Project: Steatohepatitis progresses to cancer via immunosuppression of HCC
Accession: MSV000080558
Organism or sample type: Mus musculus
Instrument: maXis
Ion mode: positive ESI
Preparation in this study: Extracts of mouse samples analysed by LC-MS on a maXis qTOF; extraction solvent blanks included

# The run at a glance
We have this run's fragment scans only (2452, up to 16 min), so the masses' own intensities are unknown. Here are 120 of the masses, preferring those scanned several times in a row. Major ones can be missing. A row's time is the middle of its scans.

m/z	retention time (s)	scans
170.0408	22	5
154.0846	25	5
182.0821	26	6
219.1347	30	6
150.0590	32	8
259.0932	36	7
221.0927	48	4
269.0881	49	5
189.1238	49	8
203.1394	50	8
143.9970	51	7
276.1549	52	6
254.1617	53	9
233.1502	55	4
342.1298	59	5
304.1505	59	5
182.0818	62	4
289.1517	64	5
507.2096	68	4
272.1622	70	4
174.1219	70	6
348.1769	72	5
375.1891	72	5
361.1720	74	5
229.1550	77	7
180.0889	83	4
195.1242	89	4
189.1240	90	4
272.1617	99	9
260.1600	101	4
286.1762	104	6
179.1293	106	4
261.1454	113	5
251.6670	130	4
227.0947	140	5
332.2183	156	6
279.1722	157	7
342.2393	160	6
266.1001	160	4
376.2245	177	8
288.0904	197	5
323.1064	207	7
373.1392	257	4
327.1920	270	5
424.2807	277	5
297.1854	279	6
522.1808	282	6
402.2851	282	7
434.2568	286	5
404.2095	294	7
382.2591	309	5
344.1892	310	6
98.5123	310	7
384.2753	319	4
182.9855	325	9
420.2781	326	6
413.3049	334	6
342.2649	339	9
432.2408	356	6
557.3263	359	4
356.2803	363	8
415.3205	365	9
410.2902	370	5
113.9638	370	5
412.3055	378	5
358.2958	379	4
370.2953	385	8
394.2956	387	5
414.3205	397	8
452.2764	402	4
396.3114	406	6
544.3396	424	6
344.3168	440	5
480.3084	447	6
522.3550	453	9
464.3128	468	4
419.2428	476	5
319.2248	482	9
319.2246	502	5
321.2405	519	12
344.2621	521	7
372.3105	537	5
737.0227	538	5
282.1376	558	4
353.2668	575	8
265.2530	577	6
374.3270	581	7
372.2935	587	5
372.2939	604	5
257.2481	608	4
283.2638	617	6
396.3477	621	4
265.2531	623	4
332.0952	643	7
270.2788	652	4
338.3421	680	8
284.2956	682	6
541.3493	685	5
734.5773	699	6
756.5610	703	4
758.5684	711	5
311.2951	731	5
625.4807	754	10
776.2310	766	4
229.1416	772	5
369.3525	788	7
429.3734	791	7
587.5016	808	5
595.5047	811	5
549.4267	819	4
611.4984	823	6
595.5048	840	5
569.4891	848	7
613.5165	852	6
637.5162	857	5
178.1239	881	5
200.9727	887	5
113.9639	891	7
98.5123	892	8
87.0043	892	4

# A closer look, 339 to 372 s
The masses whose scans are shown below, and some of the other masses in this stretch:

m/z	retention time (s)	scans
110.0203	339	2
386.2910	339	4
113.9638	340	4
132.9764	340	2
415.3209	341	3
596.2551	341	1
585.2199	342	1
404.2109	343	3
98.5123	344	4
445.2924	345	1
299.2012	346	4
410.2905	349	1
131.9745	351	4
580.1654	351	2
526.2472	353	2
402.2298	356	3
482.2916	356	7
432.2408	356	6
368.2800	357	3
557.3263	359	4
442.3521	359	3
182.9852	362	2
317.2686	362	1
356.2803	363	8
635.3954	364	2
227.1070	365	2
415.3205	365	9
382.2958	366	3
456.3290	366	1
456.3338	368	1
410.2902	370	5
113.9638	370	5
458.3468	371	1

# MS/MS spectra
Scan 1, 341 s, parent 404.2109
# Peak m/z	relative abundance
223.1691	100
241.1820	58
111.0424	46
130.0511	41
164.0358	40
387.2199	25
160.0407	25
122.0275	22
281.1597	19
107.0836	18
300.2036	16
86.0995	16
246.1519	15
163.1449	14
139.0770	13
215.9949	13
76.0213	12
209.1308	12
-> Tentative composition C19H34NO6S+. This scan alone may not settle the call.
Annotated peaks:
- 281.1597: C16H25O2S+
- 246.1519: C12H24NO2S+
- 241.1820: C14H25O3+
- 223.1691: C14H23O2+
- 209.1308: C16H17+
- 164.0358: C8H6NO3+
- 160.0407: C9H6NO2+
- 139.0770: C8H11O2+
- 130.0511: C5H8NO3+
- 122.0275: C3H8NO2S+
- 111.0424: C6H7O2+
- 76.0213: C2H6NS+

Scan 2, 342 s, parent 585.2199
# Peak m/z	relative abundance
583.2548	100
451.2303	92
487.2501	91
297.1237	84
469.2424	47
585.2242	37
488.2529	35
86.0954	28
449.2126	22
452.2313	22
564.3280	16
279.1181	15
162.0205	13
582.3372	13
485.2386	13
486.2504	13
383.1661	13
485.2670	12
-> Small ions: 86.0954 C5H12N+. Formula: undetermined. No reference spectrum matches.

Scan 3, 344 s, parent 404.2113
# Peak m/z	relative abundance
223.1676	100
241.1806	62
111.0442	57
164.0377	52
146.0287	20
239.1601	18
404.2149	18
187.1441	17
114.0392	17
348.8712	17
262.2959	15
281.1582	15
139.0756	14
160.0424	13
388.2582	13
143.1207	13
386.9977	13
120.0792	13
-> Tentative composition C19H34NO6S+. This scan alone may not settle the call.
Annotated peaks:
- 404.2149: C19H34NO6S+ precursor
- 281.1582: C16H25O2S+
- 241.1806: C14H25O3+
- 223.1676: C14H23O2+
- 164.0377: C5H10NO3S+
- 160.0424: C6H10NO2S+
- 146.0287: C5H8NO2S+
- 139.0756: C8H11O2+
- 120.0792: C8H10N+
- 111.0442: C6H7O2+

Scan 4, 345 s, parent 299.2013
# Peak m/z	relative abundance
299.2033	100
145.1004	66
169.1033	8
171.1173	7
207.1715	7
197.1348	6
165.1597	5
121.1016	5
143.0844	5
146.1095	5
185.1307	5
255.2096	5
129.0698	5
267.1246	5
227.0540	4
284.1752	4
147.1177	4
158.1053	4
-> Tentative composition C20H27O2+.
Annotated peaks:
- 299.2033: C20H27O2+ precursor
- 255.2096: C19H27+ (loss of CO2)
- 197.1348: C15H17+
- 185.1307: C14H17+
- 171.1173: C13H15+
- 147.1177: C11H15+
- 145.1004: C11H13+
- 143.0844: C11H11+
- 129.0698: C10H9+
- 121.1016: C9H13+

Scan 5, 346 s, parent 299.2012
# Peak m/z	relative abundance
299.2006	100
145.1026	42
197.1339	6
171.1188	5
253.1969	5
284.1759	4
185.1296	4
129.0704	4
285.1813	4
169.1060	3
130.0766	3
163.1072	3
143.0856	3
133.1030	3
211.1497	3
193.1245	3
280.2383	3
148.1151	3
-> Ion formula C20H27O2+; adduct and structure open.
Annotated peaks:
- 299.2006: C20H27O2+ precursor
- 253.1969: C19H25+ (loss of CH2O2)
- 211.1497: C16H19+ (loss of C4H8O2)
- 197.1339: C15H17+
- 193.1245: C12H17O2+
- 171.1188: C13H15+
- 145.1026: C11H13+
- 143.0856: C11H11+
- 129.0704: C10H9+

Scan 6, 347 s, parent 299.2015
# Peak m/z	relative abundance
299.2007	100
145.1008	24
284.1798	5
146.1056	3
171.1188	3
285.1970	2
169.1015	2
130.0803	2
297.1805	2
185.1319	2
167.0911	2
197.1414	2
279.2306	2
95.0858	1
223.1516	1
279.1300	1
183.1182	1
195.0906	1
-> Tentative composition C20H27O2+.
Annotated peaks:
- 299.2007: C20H27O2+ precursor
- 185.1319: C14H17+
- 183.1182: C14H15+
- 171.1188: C13H15+
- 169.1015: C13H13+
- 145.1008: C11H13+
- 95.0858: C7H11+

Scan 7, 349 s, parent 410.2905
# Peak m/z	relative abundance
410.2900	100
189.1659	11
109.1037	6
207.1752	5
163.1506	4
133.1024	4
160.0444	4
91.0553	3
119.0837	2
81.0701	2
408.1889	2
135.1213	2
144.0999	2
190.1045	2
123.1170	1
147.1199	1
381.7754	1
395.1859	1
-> Tentative composition C23H40NO5+.

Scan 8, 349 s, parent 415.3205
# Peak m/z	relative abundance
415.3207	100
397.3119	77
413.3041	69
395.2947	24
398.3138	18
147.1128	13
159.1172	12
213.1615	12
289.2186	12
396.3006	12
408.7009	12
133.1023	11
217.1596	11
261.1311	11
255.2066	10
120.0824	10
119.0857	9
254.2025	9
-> Mass differences fit H2O to 397.3119. Small ions: 159.1172 C12H15+. Formula: undetermined. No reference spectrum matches.

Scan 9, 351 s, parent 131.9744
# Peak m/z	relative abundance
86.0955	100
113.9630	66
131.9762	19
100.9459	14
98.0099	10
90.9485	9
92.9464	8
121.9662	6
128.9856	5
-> Likely iron adduct ion: FeC2H6NO2+.

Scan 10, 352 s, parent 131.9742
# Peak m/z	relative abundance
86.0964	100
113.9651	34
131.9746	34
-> Likely iron adduct ion: FeC2H6NO2+. This scan alone may not settle the call.

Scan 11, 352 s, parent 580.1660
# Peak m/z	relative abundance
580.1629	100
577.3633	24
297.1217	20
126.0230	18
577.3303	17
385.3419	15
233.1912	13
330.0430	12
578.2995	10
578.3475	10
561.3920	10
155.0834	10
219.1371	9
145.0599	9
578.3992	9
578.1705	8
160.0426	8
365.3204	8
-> Small ions: 145.0599 C5H9N2O3+. Formula: undetermined. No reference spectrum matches.

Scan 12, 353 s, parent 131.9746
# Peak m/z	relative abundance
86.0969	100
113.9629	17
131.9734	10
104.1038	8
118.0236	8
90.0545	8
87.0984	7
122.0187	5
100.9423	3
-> Likely iron adduct ion: FeC2H6NO2+. This scan alone may not settle the call.

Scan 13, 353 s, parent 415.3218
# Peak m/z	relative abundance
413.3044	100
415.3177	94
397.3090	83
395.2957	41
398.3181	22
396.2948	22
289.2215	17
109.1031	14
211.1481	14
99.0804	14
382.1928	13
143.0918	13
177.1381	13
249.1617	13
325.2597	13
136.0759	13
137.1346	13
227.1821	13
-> Tentative composition C27H43O3+.

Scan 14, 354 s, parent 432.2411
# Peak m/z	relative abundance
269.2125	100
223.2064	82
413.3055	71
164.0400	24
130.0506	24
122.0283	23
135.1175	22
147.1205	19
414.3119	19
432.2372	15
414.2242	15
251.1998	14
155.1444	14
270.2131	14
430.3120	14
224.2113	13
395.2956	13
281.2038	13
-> C21H38NO6S+; most likely C21H37NO6S as [M+H]+. No structure assigned. This scan alone may not settle the call.
Annotated peaks:
- 432.2372: C21H38NO6S+ precursor
- 269.2125: C16H29O3+
- 251.1998: C16H27O2+
- 223.2064: C15H27O+
- 155.1444: C10H19O+
- 147.1205: C8H19S+
- 135.1175: C10H15+
- 130.0506: C5H8NO3+
- 122.0283: C3H8NO2S+

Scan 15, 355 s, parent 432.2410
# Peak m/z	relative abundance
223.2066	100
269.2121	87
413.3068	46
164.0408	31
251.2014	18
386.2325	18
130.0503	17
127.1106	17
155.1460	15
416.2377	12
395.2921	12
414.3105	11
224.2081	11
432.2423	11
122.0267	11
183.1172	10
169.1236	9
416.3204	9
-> C21H38NO6S+; most likely C21H37NO6S as [M+H]+. No structure assigned. Likely class: Carboxylic acids and derivatives.
Annotated peaks:
- 432.2423: C21H38NO6S+ precursor
- 386.2325: C20H36NO4S+ (loss of CH2O2)
- 269.2121: C16H29O3+
- 251.2014: C16H27O2+
- 223.2066: C15H27O+
- 183.1172: C14H15+
- 169.1236: C10H17O2+
- 130.0503: C5H8NO3+
- 127.1106: C8H15O+
- 122.0267: C3H8NO2S+

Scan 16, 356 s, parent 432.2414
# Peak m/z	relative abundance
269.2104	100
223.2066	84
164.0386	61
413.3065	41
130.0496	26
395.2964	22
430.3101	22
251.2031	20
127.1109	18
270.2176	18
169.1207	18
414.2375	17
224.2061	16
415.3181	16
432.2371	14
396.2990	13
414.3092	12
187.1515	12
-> C21H38NO6S+; most likely C21H37NO6S as [M+H]+. No structure assigned.
Annotated peaks:
- 432.2371: C21H38NO6S+ precursor
- 269.2104: C16H29O3+
- 251.2031: C16H27O2+
- 223.2066: C15H27O+
- 187.1515: C11H23S+
- 169.1207: C10H17O2+
- 164.0386: C5H10NO3S+
- 130.0496: C5H8NO3+
- 127.1109: C8H15O+

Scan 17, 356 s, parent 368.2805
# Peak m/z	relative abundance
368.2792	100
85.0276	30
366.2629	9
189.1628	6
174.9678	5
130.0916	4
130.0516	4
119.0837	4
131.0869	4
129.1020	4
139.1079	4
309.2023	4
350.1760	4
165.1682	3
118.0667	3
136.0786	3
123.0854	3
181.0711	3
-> Tentative composition C21H38NO4+.

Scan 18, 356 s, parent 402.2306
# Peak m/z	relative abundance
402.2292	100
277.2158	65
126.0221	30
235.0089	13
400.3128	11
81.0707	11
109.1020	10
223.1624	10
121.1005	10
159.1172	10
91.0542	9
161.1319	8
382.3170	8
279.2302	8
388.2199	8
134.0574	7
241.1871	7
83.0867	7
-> Tentatively the lipid FA 18:3;O amide of taurine (C20H35NO5S, [M+H]+). This scan alone may not settle the call.
Annotated peaks:
- 402.2292: C20H36NO5S+ precursor
- 279.2302: C18H31O2+
- 277.2158: C18H29O2+
- 161.1319: C12H17+
- 159.1172: C12H15+
- 126.0221: C2H8NO3S+
- 121.1005: C9H13+
- 109.1020: C8H13+
- 91.0542: C7H7+
- 83.0867: C6H11+
- 81.0707: C6H9+

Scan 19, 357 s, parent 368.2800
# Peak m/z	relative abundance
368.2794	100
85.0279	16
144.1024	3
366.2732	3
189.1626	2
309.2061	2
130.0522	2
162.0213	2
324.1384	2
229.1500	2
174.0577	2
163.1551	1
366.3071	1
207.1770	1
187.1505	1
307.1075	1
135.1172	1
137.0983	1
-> Level 3: CAR 14:2 | C21H37NO4 | [M+H]+. Double-bond position and branching are not determined.
Annotated peaks:
- 368.2794: C21H38NO4+ precursor
- 309.2061: C18H29O4+ (loss of C3H9N)
- 189.1626: C14H21+
- 144.1024: C7H14NO2+
- 135.1172: C10H15+
- 85.0279: C4H5O2+

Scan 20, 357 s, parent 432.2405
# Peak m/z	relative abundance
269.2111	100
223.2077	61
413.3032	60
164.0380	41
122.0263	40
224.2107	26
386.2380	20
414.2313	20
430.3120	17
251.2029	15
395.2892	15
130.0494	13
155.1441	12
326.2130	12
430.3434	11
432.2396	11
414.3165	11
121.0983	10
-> C21H38NO6S+; most likely C21H37NO6S as [M+H]+. No structure assigned. Likely class: Carboxylic acids and derivatives.
Annotated peaks:
- 432.2396: C21H38NO6S+ precursor
- 414.2313: C21H36NO5S+ (loss of H2O)
- 386.2380: C20H36NO4S+ (loss of CH2O2)
- 269.2111: C16H29O3+
- 251.2029: C16H27O2+
- 223.2077: C15H27O+
- 164.0380: C5H10NO3S+
- 155.1441: C10H19O+
- 130.0494: C5H8NO3+
- 122.0263: C3H8NO2S+

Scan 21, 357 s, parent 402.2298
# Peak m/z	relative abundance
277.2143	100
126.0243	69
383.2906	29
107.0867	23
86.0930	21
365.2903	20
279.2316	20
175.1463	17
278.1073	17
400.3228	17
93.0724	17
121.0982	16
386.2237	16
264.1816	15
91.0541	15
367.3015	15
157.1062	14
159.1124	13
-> Small ions: 107.0867 C8H11+. Formula: undetermined. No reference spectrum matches.

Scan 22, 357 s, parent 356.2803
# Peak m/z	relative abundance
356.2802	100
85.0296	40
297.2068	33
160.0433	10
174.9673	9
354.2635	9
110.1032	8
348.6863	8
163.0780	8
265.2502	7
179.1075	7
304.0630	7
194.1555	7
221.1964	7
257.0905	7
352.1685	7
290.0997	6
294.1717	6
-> Tentative composition C20H38NO4+.

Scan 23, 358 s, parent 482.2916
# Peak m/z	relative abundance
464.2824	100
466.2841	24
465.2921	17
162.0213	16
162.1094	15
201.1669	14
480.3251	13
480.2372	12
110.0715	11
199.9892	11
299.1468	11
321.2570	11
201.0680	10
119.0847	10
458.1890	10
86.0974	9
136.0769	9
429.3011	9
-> Mass differences fit H2O to 464.2824. Small ions: 86.0974 C5H12N+. Formula: undetermined. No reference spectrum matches.

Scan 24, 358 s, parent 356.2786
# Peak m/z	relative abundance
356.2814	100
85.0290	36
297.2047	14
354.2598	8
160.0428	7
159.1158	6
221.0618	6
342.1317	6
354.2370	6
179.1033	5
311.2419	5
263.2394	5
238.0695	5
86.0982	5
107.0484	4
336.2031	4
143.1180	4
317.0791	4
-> Tentative composition C20H38NO4+.

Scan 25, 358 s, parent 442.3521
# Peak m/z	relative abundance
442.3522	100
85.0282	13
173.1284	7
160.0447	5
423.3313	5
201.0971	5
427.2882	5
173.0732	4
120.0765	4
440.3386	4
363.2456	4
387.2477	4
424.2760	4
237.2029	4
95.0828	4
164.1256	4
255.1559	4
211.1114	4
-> Tentative composition C25H48NO5+. This scan alone may not settle the call.

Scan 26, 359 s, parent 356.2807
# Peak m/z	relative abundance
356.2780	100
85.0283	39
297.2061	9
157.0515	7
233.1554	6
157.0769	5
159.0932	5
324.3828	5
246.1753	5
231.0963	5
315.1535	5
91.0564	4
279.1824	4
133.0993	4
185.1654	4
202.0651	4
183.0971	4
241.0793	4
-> Ion formula C20H38NO4+; adduct and structure open. This scan alone may not settle the call.

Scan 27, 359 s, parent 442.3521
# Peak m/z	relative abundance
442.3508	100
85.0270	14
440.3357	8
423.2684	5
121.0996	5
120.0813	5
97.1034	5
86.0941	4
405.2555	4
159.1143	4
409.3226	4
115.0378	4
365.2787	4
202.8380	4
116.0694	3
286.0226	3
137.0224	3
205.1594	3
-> Tentative composition C25H48NO5+. This scan alone may not settle the call.

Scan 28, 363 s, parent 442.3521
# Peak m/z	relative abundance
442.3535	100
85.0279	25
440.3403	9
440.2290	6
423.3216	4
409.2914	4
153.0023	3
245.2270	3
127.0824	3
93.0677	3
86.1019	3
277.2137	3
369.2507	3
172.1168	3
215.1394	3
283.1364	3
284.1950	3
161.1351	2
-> [M+H]+ of CAR 18:1;O, C25H47NO5 (rule-based lipid annotation).
Annotated peaks:
- 442.3535: C25H48NO5+ precursor
- 85.0279: C4H5O2+

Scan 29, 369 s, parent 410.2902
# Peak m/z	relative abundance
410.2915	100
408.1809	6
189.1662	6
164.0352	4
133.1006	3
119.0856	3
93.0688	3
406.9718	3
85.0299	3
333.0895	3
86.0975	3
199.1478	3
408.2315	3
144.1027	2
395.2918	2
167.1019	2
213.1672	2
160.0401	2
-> acylcarnitine; CAR 16:3;O; C23H39NO5; [M+H]+.
Annotated peaks:
- 410.2915: C23H40NO5+ precursor
- 199.1478: C15H19+
- 164.0352: C8H6NO3+
- 160.0401: C9H6NO2+
- 144.1027: C7H14NO2+
- 133.1006: C10H13+
- 119.0856: C9H11+
- 93.0688: C7H9+
- 86.0975: C5H12N+
- 85.0299: C4H5O2+

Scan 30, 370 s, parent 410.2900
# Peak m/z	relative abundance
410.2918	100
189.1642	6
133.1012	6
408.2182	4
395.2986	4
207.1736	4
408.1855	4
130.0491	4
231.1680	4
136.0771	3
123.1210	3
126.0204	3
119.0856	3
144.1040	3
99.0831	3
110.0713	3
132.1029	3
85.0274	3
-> CAR 16:3;O, C23H39NO5, [M+H]+; acylcarnitine by its class-specific fragments.
Annotated peaks:
- 410.2918: C23H40NO5+ precursor
- 207.1736: C14H23O+
- 189.1642: C14H21+
- 136.0771: C8H10NO+
- 133.1012: C10H13+
- 132.1029: C6H14NO2+
- 130.0491: C5H8NO3+
- 119.0856: C9H11+
- 85.0274: C4H5O2+

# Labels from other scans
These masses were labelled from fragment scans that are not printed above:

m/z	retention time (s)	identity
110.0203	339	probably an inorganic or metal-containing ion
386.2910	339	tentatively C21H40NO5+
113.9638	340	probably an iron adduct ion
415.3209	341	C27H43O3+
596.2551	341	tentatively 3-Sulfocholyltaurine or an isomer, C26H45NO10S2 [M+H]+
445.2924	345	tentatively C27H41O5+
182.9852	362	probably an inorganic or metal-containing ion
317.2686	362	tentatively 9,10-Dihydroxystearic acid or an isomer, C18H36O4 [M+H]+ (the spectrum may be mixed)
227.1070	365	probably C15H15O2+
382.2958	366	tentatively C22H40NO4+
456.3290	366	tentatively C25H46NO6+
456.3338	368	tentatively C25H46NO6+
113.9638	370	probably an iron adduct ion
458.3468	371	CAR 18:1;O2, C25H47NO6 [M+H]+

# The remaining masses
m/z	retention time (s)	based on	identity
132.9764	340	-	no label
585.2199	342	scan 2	no label
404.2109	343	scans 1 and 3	tentatively C19H34NO6S+
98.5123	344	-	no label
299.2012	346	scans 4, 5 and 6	tentatively C20H27O2+
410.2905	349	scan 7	tentatively C23H40NO5+
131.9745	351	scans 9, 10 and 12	probably an iron adduct ion
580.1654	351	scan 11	no label
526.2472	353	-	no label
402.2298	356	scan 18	tentatively FA 18:3;O amide of taurine, C20H35NO5S [M+H]+
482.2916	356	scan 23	no label
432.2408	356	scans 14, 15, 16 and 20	probably C21H37NO6S [M+H]+
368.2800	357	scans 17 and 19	CAR 14:2, C21H37NO4 [M+H]+
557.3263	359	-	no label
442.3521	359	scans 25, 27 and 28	CAR 18:1;O, C25H47NO5 [M+H]+
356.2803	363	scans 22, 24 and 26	tentatively C20H38NO4+
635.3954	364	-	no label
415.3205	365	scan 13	tentatively C27H43O3+
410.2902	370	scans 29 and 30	CAR 16:3;O, C23H39NO5 [M+H]+